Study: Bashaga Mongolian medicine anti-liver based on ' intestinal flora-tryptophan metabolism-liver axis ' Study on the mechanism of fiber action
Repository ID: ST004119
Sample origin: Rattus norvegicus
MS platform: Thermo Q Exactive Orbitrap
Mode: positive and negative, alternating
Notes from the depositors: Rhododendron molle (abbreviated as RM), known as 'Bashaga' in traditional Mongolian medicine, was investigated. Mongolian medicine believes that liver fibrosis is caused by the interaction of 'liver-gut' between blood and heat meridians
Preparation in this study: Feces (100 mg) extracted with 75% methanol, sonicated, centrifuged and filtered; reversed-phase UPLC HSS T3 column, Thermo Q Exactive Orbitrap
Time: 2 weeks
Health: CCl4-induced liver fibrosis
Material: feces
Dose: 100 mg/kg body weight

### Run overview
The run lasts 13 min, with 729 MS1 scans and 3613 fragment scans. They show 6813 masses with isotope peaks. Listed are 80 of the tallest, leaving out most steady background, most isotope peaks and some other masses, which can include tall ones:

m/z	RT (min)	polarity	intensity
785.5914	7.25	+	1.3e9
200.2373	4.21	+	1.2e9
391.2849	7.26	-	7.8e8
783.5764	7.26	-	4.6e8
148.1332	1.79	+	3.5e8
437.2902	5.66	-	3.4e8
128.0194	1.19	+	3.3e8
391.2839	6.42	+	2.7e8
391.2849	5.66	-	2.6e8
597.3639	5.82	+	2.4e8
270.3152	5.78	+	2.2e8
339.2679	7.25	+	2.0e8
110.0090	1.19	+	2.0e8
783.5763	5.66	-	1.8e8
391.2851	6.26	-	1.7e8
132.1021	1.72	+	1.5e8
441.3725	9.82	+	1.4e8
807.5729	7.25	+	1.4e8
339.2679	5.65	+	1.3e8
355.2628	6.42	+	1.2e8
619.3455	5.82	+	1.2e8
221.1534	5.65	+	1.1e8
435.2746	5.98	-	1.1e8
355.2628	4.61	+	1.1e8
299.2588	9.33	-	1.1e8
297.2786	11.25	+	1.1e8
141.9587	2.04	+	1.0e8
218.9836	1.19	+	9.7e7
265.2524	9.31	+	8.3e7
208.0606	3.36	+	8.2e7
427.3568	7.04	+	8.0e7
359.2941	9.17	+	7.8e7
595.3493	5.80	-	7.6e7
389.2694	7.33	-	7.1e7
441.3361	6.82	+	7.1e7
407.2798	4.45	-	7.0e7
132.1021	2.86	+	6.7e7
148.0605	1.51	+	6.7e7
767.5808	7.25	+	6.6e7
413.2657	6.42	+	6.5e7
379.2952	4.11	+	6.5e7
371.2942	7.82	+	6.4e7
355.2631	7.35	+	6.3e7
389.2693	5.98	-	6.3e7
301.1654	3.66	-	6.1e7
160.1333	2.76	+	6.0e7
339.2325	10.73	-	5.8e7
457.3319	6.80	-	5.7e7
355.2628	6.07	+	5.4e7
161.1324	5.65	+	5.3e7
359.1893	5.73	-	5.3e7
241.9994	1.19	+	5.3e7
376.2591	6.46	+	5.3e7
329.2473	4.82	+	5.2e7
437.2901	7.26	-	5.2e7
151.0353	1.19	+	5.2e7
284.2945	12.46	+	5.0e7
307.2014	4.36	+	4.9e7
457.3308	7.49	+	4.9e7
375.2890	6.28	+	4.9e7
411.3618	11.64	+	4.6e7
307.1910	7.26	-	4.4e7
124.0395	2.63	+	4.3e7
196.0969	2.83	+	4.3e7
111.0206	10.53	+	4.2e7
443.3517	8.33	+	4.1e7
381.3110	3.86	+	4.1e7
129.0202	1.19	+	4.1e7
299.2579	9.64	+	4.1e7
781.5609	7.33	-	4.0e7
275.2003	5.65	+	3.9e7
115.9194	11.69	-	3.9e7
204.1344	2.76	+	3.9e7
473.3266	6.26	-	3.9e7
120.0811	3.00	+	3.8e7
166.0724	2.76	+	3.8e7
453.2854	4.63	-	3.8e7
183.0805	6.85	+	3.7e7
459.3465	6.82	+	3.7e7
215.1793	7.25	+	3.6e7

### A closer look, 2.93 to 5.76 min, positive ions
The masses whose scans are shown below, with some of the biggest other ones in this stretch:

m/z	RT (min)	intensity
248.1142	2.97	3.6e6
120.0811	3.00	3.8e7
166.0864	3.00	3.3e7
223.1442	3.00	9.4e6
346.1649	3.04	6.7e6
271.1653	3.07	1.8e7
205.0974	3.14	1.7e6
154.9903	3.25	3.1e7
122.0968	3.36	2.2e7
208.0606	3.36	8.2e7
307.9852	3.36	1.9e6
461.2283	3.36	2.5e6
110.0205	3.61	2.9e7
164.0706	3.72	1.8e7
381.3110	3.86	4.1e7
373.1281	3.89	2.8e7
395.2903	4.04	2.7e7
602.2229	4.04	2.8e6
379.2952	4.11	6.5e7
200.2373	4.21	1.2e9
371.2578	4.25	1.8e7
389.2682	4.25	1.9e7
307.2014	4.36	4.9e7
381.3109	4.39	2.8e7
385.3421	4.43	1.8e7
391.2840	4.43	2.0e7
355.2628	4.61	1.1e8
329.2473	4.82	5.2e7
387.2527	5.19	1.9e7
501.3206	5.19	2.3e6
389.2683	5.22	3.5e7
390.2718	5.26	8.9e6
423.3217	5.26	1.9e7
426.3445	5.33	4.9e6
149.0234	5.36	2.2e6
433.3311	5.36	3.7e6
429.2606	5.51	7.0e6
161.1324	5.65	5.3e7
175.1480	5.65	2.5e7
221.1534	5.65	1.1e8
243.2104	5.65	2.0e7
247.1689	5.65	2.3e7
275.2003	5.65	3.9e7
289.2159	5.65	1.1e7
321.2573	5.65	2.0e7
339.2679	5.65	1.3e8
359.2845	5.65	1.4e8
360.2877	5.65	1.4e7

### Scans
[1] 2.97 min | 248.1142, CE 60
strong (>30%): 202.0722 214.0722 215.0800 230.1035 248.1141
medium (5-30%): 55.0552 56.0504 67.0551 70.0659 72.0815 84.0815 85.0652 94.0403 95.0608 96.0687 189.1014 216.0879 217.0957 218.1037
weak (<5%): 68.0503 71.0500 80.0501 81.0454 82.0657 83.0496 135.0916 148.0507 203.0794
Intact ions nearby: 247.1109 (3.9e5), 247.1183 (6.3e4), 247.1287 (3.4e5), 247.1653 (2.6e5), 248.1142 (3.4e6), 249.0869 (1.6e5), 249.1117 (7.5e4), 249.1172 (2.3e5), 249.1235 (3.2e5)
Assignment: Neutral losses: CH2O to 218.1037, CH4O to 216.0879, C2H6O to 202.0722. Ion formula probably C11H14N5O2+.

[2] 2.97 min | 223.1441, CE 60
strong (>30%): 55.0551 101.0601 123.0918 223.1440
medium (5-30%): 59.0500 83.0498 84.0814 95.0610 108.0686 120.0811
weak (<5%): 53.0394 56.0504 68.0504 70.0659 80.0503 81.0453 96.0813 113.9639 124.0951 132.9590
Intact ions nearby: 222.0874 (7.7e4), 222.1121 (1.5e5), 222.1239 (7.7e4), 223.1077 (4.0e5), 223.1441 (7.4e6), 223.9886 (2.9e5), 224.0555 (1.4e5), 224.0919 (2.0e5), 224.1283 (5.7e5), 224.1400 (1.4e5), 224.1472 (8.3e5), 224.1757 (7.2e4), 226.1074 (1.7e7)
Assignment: Ion formula probably C12H19N2O2+.

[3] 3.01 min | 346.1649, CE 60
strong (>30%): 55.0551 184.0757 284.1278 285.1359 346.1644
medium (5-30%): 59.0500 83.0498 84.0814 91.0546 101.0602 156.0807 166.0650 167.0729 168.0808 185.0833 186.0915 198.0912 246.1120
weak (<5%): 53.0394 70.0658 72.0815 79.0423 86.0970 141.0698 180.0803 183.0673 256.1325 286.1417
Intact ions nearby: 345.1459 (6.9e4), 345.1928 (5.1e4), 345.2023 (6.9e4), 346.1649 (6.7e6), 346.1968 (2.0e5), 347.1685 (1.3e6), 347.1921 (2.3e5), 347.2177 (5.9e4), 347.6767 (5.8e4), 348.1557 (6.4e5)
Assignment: Low-mass fragments fit 101.0602 C5H9O2+, 91.0546 C7H7+, 84.0814 C5H10N+, 83.0498 C5H7O+, 72.0815 C4H10N+.

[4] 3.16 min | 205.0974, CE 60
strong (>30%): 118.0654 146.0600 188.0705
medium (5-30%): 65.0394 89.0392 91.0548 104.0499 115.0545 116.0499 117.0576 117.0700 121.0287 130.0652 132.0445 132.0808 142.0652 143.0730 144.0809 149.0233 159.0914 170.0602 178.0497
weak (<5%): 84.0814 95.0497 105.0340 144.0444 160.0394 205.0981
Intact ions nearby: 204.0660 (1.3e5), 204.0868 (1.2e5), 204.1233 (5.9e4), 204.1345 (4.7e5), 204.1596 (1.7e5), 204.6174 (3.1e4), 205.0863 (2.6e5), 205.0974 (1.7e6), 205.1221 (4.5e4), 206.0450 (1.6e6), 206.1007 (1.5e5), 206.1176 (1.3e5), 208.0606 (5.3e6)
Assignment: Neutral losses: C2H5NO2 to 130.0652. [M+H]+ of C11H12N2O2, probably Tryptophan, NC(Cc1c[nH]c2ccccc12)C(=O)O. Likely class: Indoles and derivatives.
Possible structures for C11H12N2O2 [M+H]+ (probability): Tryptophan, NC(Cc1c[nH]c2ccccc12)C(=O)O (0.82) | other (0.18)

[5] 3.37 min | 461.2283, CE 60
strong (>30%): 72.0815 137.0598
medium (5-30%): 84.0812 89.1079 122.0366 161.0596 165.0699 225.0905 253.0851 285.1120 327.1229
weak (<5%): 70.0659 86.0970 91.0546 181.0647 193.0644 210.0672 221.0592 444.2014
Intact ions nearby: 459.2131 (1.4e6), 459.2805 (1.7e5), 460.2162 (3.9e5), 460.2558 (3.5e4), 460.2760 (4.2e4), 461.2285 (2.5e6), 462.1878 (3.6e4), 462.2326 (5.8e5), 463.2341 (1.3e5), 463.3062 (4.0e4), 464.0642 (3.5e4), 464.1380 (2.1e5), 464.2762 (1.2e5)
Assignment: Low-mass fragments fit 89.1079 C4H13N2+, 84.0812 C5H10N+, 72.0815 C4H10N+.

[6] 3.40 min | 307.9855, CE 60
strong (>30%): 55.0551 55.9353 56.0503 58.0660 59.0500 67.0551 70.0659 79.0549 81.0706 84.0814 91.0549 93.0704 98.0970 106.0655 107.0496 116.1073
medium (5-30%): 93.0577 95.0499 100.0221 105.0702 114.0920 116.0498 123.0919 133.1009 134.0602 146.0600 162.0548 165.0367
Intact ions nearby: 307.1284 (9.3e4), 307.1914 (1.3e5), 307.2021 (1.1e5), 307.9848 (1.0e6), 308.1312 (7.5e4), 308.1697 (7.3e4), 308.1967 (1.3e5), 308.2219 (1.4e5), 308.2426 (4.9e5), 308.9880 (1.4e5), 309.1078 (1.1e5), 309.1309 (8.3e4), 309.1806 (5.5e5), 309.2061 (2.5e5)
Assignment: Low-mass fragments fit 107.0496 C7H7O+, 98.0970 C6H12N+, 91.0549 C7H7+, 84.0814 C5H10N+, 70.0659 C4H8N+. The spectrum may be mixed.

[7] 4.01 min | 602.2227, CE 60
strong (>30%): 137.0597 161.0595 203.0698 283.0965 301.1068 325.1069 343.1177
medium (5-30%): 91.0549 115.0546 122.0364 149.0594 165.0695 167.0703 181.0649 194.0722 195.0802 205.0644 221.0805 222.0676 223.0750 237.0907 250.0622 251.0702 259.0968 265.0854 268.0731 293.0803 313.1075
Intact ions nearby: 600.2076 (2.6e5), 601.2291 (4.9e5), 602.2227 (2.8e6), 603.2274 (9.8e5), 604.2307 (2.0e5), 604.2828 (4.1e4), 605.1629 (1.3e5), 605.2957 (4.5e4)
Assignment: C30H36NO12+; most likely C30H32O12 as [M+NH4]+. No structure assigned.

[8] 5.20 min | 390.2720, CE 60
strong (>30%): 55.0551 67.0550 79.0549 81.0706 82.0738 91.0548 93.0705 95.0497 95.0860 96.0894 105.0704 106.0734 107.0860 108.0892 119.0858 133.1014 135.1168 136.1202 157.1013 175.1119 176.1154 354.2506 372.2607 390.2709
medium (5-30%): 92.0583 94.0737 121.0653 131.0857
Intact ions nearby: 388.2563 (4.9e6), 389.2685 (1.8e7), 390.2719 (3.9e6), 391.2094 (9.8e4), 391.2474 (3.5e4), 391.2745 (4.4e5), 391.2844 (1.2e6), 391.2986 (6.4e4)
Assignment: Ion formula C24H37O4+; adduct and structure open. Likely class: Steroids and steroid derivatives. The selected precursor is its M+1 isotope peak.

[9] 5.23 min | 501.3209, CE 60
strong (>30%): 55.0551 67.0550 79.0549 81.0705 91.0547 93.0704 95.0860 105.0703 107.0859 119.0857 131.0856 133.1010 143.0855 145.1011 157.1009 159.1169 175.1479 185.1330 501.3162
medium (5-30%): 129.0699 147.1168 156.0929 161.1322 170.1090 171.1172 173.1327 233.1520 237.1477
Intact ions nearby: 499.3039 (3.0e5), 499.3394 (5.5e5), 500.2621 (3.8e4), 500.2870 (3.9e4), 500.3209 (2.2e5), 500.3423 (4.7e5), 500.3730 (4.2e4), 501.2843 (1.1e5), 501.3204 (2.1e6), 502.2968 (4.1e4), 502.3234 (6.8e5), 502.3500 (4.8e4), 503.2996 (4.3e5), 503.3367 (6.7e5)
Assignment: Low-mass fragments fit 119.0857 C9H11+, 107.0859 C8H11+, 105.0703 C8H9+, 91.0547 C7H7+, 81.0705 C6H9+.

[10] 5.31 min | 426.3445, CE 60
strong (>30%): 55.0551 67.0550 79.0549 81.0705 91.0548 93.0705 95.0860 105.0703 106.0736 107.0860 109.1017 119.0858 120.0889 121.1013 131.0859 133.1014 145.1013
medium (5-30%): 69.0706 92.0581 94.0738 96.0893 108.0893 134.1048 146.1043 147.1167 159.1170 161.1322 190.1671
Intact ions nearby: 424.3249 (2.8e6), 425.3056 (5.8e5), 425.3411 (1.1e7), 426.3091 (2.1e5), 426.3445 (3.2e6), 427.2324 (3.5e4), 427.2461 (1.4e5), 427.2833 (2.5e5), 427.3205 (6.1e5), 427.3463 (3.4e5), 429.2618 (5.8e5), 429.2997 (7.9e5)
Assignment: Ion formula C29H45O2+; adduct and structure open. The selected precursor is its M+1 isotope peak.

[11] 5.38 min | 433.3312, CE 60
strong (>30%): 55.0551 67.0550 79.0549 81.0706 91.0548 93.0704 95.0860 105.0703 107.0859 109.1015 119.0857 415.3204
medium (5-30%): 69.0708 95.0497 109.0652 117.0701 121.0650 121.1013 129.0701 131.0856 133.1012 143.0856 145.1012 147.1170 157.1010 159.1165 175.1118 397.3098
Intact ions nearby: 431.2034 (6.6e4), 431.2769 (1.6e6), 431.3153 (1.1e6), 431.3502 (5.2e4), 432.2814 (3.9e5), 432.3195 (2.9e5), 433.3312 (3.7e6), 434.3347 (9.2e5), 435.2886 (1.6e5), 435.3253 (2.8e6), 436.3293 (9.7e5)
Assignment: Ion formula C27H45O4+; adduct and structure open.
Possible structures for C27H44O4 [M+H]+ (probability): Calcitetrol, C=C1C(=CC=C2CCCC3(C)C2CCC3C(C)CCC(O)C(C)(C)O)CC(O)CC1O (0.40) | other (0.60)

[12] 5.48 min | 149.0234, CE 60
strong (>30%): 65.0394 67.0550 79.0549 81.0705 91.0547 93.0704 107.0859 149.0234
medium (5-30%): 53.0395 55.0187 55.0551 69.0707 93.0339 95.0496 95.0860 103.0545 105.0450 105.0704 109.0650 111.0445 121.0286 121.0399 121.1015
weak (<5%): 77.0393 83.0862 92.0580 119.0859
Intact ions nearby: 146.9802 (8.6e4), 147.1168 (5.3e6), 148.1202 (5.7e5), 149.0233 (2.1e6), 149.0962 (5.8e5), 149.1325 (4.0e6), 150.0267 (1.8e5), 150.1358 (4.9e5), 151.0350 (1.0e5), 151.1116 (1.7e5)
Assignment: Ion formula probably C8H5O3+. Some main peaks are unassigned, so the spectrum may be mixed. The spectrum may be mixed.

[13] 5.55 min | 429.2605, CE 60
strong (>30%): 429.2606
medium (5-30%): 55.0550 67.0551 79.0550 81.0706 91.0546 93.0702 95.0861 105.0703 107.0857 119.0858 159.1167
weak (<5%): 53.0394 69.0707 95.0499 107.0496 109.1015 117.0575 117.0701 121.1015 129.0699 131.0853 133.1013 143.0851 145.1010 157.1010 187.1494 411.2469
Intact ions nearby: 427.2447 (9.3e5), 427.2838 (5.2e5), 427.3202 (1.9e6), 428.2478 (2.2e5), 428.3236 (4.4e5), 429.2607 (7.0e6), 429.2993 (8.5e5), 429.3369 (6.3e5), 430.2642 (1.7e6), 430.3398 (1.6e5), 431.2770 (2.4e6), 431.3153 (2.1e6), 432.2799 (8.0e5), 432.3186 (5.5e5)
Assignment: C24H38NaO5+; most likely C24H38O5 as [M+Na]+. No structure assigned.
Possible structures for C24H38O5 [M+Na]+ (probability): 3-Dehydrocholic acid, CC(CCC(=O)O)C1CCC2C3C(O)CC4CC(=O)CCC4(C)C3CC(O)C12C (0.05) | Alfaprostol, COC(=O)CCCC=CCC1C(O)CC(O)C1C#CC(O)CCC1CCCCC1 (0.04) | C=C(C)C(=O)OCCCCCCC=COC=CCCCCCCOC(=O)C(=C)C (0.04) | other (0.87)

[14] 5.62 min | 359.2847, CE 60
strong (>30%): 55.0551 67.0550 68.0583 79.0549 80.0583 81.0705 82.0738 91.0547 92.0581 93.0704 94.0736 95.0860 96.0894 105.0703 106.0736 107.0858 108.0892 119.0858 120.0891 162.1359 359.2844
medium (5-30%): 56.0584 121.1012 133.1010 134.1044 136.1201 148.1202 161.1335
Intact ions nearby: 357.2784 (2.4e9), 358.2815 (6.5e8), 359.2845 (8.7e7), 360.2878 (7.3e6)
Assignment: Low-mass fragments fit 105.0703 C8H9+, 93.0704 C7H9+, 91.0547 C7H7+, 81.0705 C6H9+, 79.0549 C6H7+.

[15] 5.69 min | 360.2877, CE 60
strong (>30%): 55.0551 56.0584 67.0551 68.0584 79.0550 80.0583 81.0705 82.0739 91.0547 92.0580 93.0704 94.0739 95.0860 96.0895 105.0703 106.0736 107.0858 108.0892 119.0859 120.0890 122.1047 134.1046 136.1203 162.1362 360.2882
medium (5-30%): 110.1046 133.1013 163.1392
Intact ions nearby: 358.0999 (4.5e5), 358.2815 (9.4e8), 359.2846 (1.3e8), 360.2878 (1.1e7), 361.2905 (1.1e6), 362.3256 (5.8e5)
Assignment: Low-mass fragments fit 105.0703 C8H9+, 93.0704 C7H9+, 91.0547 C7H7+, 81.0705 C6H9+, 79.0550 C6H7+.

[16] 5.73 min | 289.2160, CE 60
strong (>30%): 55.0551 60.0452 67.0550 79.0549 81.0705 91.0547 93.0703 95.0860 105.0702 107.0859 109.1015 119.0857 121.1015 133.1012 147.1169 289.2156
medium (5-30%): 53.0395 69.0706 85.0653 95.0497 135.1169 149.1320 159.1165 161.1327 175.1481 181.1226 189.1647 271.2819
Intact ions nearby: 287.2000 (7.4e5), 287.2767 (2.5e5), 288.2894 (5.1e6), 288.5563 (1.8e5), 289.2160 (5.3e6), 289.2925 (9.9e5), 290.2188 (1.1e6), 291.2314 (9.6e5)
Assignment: Low-mass fragments fit 105.0702 C8H9+, 95.0860 C7H11+, 93.0703 C7H9+, 81.0705 C6H9+, 79.0549 C6H7+.

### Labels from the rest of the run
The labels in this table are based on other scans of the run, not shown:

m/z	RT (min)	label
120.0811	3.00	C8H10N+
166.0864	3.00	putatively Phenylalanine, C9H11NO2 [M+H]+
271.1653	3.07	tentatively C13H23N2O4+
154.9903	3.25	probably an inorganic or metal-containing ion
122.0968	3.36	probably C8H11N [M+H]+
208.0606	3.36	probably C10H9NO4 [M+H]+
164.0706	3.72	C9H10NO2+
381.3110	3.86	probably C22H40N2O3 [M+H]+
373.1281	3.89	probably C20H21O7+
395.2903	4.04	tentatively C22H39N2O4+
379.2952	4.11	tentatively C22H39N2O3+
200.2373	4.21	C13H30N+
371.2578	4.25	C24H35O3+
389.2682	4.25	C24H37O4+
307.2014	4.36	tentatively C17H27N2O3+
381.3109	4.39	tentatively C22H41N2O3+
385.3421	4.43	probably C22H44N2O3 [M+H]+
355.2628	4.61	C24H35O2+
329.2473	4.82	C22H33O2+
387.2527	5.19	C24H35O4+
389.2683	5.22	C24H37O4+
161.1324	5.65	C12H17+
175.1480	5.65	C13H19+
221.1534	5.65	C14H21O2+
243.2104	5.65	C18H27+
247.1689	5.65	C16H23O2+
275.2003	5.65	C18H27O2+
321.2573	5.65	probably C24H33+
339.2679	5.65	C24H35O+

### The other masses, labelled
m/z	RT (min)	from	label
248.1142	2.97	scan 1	tentatively C11H14N5O2+
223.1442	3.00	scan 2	tentatively C12H19N2O2+
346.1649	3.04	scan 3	unknown
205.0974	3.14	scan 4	likely Tryptophan, C11H12N2O2 [M+H]+
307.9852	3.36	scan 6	unknown
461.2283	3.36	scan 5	unknown
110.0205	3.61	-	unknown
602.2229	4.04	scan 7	probably C30H32O12 [M+NH4]+
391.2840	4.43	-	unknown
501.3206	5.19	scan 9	unknown
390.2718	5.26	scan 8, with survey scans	probably an isotope peak of 389.2683
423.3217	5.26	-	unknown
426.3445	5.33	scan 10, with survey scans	probably an isotope peak of 425.3411
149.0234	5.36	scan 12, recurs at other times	tentatively C8H5O3+ (the spectrum may be mixed) (perhaps background, or a peak's tail)
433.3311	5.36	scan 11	C27H45O4+
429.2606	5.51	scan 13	probably C24H38O5 [M+Na]+
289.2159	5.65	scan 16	unknown
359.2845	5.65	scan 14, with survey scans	probably an isotope peak of 357.2784
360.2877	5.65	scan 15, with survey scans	probably an isotope peak of 357.2784